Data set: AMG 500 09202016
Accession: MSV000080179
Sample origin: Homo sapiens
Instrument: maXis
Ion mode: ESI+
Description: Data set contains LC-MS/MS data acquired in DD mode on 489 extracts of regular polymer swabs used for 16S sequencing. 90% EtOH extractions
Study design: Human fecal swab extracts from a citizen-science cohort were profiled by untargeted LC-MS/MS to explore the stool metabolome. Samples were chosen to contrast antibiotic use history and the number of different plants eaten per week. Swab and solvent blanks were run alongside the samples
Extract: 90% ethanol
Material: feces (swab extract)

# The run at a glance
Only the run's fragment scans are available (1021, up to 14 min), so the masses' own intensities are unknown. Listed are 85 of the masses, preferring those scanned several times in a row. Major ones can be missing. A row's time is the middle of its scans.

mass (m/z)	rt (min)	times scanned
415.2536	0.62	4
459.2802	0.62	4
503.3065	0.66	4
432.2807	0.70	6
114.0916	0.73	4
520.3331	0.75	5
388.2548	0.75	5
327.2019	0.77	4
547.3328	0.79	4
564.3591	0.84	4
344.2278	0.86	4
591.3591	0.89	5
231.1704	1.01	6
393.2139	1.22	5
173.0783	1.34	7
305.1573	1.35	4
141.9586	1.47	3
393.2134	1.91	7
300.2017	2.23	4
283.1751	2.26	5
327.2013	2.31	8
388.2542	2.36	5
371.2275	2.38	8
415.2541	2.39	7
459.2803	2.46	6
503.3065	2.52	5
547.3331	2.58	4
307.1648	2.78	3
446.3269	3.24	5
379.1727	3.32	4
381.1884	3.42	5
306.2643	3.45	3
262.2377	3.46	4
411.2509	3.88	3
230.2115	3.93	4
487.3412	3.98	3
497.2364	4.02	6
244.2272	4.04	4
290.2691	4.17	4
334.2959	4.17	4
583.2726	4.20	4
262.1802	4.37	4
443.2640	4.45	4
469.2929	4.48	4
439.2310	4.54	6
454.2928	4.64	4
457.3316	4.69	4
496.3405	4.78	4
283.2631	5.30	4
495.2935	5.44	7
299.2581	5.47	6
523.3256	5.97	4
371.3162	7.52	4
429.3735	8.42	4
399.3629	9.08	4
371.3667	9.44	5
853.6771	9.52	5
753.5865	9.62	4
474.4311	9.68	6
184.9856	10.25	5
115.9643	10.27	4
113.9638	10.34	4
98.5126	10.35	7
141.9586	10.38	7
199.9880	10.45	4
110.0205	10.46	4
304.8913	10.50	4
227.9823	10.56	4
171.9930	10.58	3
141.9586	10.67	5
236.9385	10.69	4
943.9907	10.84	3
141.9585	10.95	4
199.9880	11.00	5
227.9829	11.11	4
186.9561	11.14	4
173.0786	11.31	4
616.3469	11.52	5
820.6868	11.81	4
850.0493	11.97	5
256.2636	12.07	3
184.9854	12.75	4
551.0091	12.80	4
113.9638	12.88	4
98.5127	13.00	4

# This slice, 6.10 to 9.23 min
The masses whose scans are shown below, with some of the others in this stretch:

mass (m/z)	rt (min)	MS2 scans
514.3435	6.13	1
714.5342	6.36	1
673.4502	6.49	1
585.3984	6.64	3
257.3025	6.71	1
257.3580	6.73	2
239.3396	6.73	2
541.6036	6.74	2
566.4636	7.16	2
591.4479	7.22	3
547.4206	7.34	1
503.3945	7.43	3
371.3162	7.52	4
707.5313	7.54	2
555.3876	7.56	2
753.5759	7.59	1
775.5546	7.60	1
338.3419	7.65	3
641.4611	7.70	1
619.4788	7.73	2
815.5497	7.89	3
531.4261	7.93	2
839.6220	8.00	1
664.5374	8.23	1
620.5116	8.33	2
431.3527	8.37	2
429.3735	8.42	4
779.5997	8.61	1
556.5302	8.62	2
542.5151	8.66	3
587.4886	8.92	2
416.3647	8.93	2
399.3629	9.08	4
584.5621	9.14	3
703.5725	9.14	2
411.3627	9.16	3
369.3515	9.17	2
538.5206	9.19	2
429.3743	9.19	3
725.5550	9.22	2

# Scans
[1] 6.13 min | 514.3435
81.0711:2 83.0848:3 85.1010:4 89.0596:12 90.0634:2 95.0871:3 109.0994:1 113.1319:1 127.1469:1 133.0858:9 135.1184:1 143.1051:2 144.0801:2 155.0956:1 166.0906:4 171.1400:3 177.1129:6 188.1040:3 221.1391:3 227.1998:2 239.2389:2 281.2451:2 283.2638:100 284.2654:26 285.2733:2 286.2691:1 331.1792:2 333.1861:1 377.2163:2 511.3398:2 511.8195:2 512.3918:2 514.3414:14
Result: By mass alone: 133.0858 C6H13O3+, 89.0596 C4H9O2+.

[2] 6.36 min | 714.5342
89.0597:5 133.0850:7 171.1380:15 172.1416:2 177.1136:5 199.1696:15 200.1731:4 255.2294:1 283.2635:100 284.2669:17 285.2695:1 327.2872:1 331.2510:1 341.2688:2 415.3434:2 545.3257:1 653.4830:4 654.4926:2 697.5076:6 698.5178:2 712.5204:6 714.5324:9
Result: [M+NH4]+ of C36H72O12; probably CCCCCCCCCCCCCCCC(=O)OCCOCCOCCOCCOCCOCCOCCOCCOCCOCCO or a near isomer. (p = 0.71). Class: Fatty Acyls.
Fragment ions:
  89.0597 C4H9O2+
  171.1380 C10H19O2+
  199.1696 C12H23O2+
  283.2635 C18H35O2+
  714.5324 precursor

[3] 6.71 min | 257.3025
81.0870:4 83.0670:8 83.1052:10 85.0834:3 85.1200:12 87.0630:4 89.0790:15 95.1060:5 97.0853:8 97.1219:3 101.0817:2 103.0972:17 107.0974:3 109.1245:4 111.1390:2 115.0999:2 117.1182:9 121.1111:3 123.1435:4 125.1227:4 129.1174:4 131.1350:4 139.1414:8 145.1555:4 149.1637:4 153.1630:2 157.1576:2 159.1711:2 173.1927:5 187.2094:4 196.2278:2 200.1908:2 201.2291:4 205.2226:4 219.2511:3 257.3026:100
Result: Not annotated.

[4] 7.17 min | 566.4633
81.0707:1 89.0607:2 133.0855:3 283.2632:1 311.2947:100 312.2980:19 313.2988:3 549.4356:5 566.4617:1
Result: [M+NH4]+ of C30H60O8; probably CCCCCCCCCCCCCCCCCC(=O)OCCOCCOCCOCCOCCOCCO or a near isomer. (p = 0.72). Class: Fatty Acyls.
Fragment ions:
  311.2947 C20H39O2+
  549.4356 C30H61O8+
  566.4617 precursor

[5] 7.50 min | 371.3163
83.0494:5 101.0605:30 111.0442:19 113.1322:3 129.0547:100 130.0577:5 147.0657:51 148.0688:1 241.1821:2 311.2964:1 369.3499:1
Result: Neutral formula C22H42O4 ([M+H]+); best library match Di(2-ethylhexyl) adipate, SMILES CCCCC(CC)COC(=O)CCCCC(=O)OCC(CC)CCCC. Regioisomers cannot be ruled out by MS2. Compound class: Fatty Acyls.
Fragment ions:
  101.0605 C5H9O2+
  111.0442 C6H7O2+
  129.0547 C6H9O3+
  147.0657 C6H11O4+

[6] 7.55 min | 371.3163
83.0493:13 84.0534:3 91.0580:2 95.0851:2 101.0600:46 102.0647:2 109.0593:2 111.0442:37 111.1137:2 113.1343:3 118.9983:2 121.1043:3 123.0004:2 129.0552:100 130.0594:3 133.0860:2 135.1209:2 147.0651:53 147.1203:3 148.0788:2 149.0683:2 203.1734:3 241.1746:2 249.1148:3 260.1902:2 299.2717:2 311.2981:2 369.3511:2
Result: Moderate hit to Di(2-ethylhexyl) adipate, CCCCC(CC)COC(=O)CCCCC(=O)OCC(CC)CCCC; C22H42O4 as [M+H]+. The formula is firmer than the structure. (Fatty Acyls).
Fragment ions:
  83.0493 C5H7O+
  101.0600 C5H9O2+
  111.0442 C6H7O2+
  129.0552 C6H9O3+
  147.0651 C6H11O4+

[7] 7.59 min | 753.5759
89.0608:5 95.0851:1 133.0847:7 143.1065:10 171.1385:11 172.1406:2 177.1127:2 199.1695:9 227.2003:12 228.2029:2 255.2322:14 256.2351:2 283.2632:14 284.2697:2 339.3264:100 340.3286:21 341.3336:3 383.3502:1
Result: By mass alone: 171.1385 C10H19O2+, 143.1065 C8H15O2+.

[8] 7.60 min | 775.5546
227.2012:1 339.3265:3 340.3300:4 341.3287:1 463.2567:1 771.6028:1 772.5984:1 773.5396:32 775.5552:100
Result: Ion C40H80NaO12+, likely [M+Na]+ of C40H80O12; structure open.

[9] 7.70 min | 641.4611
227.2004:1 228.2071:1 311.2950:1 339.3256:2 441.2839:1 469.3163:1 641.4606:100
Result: [M+Na]+ of C34H66O9; a weak lead is CCCCCCCCCCCC(=O)OCCOCCOCCOCCOCCOCCOC(=O)CCCCCCCCC or something close to it. (p = 0.61).
Fragment ions:
  227.2004 C14H27O2+
  311.2950 C20H39O2+
  339.3256 C22H43O2+
  441.2839 C22H42NaO7+
  641.4606 precursor

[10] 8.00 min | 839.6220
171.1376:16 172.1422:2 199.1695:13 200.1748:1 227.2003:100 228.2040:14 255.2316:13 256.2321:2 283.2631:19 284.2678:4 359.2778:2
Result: Tentative composition C46H88NaO11+. This ion alone may not settle the call. (p = 0.57).
Fragment ions:
  171.1376 C10H19O2+
  199.1695 C12H23O2+
  227.2003 C14H27O2+
  255.2316 C16H31O2+
  283.2631 C18H35O2+

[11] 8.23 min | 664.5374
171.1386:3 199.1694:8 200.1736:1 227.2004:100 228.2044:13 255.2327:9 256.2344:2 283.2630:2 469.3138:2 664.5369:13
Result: Ion C36H74NO9+, likely [M+NH4]+ of C36H70O9; structure open. (p = 0.93).
Fragment ions:
  199.1694 C12H23O2+
  227.2004 C14H27O2+
  255.2327 C16H31O2+
  664.5369 precursor

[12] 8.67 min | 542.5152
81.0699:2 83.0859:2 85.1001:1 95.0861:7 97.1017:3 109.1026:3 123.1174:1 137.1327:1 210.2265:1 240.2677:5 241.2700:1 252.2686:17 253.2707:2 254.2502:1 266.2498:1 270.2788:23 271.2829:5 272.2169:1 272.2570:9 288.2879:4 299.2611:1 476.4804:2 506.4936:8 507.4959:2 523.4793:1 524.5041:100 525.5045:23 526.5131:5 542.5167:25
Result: Ion C33H68NO4+, likely [M+H]+ of C33H67NO4; structure open. (p = 1.00). Class: Sphingolipids.
Fragment ions:
  95.0861 C7H11+
  252.2686 C17H34N+
  270.2788 C17H36NO+
  506.4936 C33H64NO2+
  524.5041 C33H66NO3+
  542.5167 precursor

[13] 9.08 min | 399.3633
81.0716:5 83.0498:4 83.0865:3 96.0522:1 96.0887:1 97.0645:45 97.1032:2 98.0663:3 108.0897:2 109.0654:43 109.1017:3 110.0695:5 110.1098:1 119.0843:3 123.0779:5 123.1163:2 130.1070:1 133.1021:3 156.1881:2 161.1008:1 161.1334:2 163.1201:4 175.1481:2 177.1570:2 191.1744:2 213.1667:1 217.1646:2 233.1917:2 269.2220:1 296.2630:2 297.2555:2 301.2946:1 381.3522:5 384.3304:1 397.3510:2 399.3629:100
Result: Ion C28H47O+, likely [M+H]+ of C28H46O; structure open. (p = 0.92). Class: Steroids and steroid derivatives.
Fragment ions:
  83.0498 C5H7O+
  83.0865 C6H11+
  97.0645 C6H9O+
  109.0654 C7H9O+
  109.1017 C8H13+
  123.1163 C9H15+
  133.1021 C10H13+
  161.1334 C12H17+
  381.3522 C28H45+
  399.3629 precursor

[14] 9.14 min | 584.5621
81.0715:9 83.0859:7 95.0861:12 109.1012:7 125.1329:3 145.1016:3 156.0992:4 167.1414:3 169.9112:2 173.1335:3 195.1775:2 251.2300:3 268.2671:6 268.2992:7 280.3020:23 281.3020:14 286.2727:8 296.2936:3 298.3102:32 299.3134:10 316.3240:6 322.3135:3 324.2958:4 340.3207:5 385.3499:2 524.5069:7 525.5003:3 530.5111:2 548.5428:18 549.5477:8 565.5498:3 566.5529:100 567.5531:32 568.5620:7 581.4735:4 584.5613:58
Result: Ion C36H74NO4+, likely [M+H]+ of C36H73NO4; structure open. (p = 0.97). Class: Sphingolipids.
Fragment ions:
  83.0859 C6H11+
  95.0861 C7H11+
  109.1012 C8H13+
  268.2992 C18H38N+
  298.3102 C19H40NO+
  340.3207 C21H42NO2+
  566.5529 C36H72NO3+
  584.5613 precursor

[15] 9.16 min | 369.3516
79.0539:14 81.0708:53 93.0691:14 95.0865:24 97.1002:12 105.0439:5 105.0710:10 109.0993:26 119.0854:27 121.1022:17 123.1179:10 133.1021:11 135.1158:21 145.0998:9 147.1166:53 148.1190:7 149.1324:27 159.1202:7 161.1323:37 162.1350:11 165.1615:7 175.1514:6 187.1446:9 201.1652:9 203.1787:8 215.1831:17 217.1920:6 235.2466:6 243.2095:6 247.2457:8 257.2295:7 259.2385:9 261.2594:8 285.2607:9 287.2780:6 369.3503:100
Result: The ion is C27H45+. (p = 0.99). Class: Steroids and steroid derivatives.
Structure candidates, most likely first:
  0.22 Cholesterol, CC(C)CCCC(C)C1CCC2C3CC=C4CC(O)CCC4(C)C3CCC12C as [M+H-H2O]+
  0.06 Cholesta-3,5-diene, CC(C)CCCC(C)C1CCC2C3CC=C4C=CCCC4(C)C3CCC12C as [M+H]+
  0.05 Allocholesterol, CC(C)CCCC(C)C1CCC2C3CCC4=CC(O)CCC4(C)C3CCC12C as [M+H-H2O]+
  0.05 CC(C)CCCC(C)C1CCC2(C)C1CCC1C2CC=C2CC(O)CCC21C as [M+H-H2O]+
  0.62 none of these
Fragment ions:
  79.0539 C6H7+
  81.0708 C6H9+
  93.0691 C7H9+
  95.0865 C7H11+
  119.0854 C9H11+
  121.1022 C9H13+
  123.1179 C9H15+
  133.1021 C10H13+
  147.1166 C11H15+
  149.1324 C11H17+
  161.1323 C12H17+
  203.1787 C15H23+
  369.3503 precursor

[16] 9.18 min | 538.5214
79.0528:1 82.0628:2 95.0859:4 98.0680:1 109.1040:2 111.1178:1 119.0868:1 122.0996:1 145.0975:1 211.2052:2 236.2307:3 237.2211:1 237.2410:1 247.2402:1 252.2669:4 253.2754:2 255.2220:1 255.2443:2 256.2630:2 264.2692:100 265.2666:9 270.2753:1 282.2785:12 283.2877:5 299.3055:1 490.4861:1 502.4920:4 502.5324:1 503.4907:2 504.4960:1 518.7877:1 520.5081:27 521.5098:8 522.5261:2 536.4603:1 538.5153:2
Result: [M+H]+ of Cer 18:1;O2/16:0, C34H67NO3 (rule-based lipid annotation). Double-bond positions are not determined.
Fragment ions:
  95.0859 C7H11+
  264.2692 C18H34N+
  282.2785 C18H36NO+
  520.5081 C34H66NO2+
  538.5153 precursor

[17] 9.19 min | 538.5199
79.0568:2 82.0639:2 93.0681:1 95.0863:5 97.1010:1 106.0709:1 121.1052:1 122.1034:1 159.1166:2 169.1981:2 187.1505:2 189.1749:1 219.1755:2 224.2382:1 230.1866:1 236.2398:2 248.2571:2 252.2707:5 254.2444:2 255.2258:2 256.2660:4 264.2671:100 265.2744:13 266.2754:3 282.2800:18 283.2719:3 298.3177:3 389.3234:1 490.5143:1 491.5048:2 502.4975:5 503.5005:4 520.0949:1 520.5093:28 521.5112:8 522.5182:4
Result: The ion is C34H68NO3+. This scan alone may not settle the call.

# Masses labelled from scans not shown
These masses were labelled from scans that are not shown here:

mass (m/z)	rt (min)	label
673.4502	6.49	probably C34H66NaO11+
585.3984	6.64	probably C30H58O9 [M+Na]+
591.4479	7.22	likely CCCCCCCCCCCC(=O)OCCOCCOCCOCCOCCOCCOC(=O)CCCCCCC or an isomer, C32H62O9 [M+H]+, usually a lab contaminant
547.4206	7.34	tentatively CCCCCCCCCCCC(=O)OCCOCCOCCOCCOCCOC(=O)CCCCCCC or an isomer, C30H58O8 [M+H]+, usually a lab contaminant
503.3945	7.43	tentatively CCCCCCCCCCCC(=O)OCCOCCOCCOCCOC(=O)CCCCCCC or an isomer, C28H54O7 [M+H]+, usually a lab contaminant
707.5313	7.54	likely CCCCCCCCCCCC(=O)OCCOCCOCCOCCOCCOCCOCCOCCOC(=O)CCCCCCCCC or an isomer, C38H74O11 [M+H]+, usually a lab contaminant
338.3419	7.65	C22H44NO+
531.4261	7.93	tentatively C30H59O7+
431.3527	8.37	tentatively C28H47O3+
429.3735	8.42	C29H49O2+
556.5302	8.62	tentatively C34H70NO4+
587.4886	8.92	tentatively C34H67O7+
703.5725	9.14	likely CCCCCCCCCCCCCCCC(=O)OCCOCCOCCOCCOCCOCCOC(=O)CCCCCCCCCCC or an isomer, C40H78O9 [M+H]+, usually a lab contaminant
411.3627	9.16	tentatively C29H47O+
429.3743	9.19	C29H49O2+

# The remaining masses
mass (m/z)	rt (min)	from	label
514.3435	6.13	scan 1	no label
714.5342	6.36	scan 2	likely CCCCCCCCCCCCCCCC(=O)OCCOCCOCCOCCOCCOCCOCCOCCOCCOCCO or an isomer, C36H72O12 [M+NH4]+, usually a lab contaminant
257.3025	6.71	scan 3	no label
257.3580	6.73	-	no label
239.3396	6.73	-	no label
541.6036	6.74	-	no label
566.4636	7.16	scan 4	likely CCCCCCCCCCCCCCCCCC(=O)OCCOCCOCCOCCOCCOCCO or an isomer, C30H60O8 [M+NH4]+, usually a lab contaminant
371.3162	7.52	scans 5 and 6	putatively Di(2-ethylhexyl) adipate, C22H42O4 [M+H]+, usually a lab contaminant
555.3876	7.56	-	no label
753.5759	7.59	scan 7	no label
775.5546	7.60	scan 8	probably C40H80O12 [M+Na]+
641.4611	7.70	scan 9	tentatively CCCCCCCCCCCC(=O)OCCOCCOCCOCCOCCOCCOC(=O)CCCCCCCCC or an isomer, C34H66O9 [M+Na]+, usually a lab contaminant
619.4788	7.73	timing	probably [M+H]+ of the molecule that gives 641.4611 (C34H66O9), usually a lab contaminant
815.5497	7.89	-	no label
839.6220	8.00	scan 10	tentatively C46H88NaO11+
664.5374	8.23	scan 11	probably C36H70O9 [M+NH4]+
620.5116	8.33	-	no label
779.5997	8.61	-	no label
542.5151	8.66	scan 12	probably C33H67NO4 [M+H]+
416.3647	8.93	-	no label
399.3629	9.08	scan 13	probably C28H46O [M+H]+
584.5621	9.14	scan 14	probably C36H73NO4 [M+H]+
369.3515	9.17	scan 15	C27H45+
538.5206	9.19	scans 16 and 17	Cer 18:1;O2/16:0, C34H67NO3 [M+H]+
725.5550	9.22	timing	probably [M+Na]+ of the molecule that gives 703.5725 (C40H78O9), usually a lab contaminant

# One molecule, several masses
- At 7.70 min, 2 masses probably come from one molecule, tentatively CCCCCCCCCCCC(=O)OCCOCCOCCOCCOCCOCCOC(=O)CCCCCCCCC or an isomer (C34H66O9), usually a lab contaminant: 641.4611 [M+Na]+ and 619.4788 [M+H]+.
- At 9.14 min, 2 masses probably come from one molecule, likely CCCCCCCCCCCCCCCC(=O)OCCOCCOCCOCCOCCOCCOC(=O)CCCCCCCCCCC or an isomer (C40H78O9), usually a lab contaminant: 703.5725 [M+H]+ and 725.5550 [M+Na]+.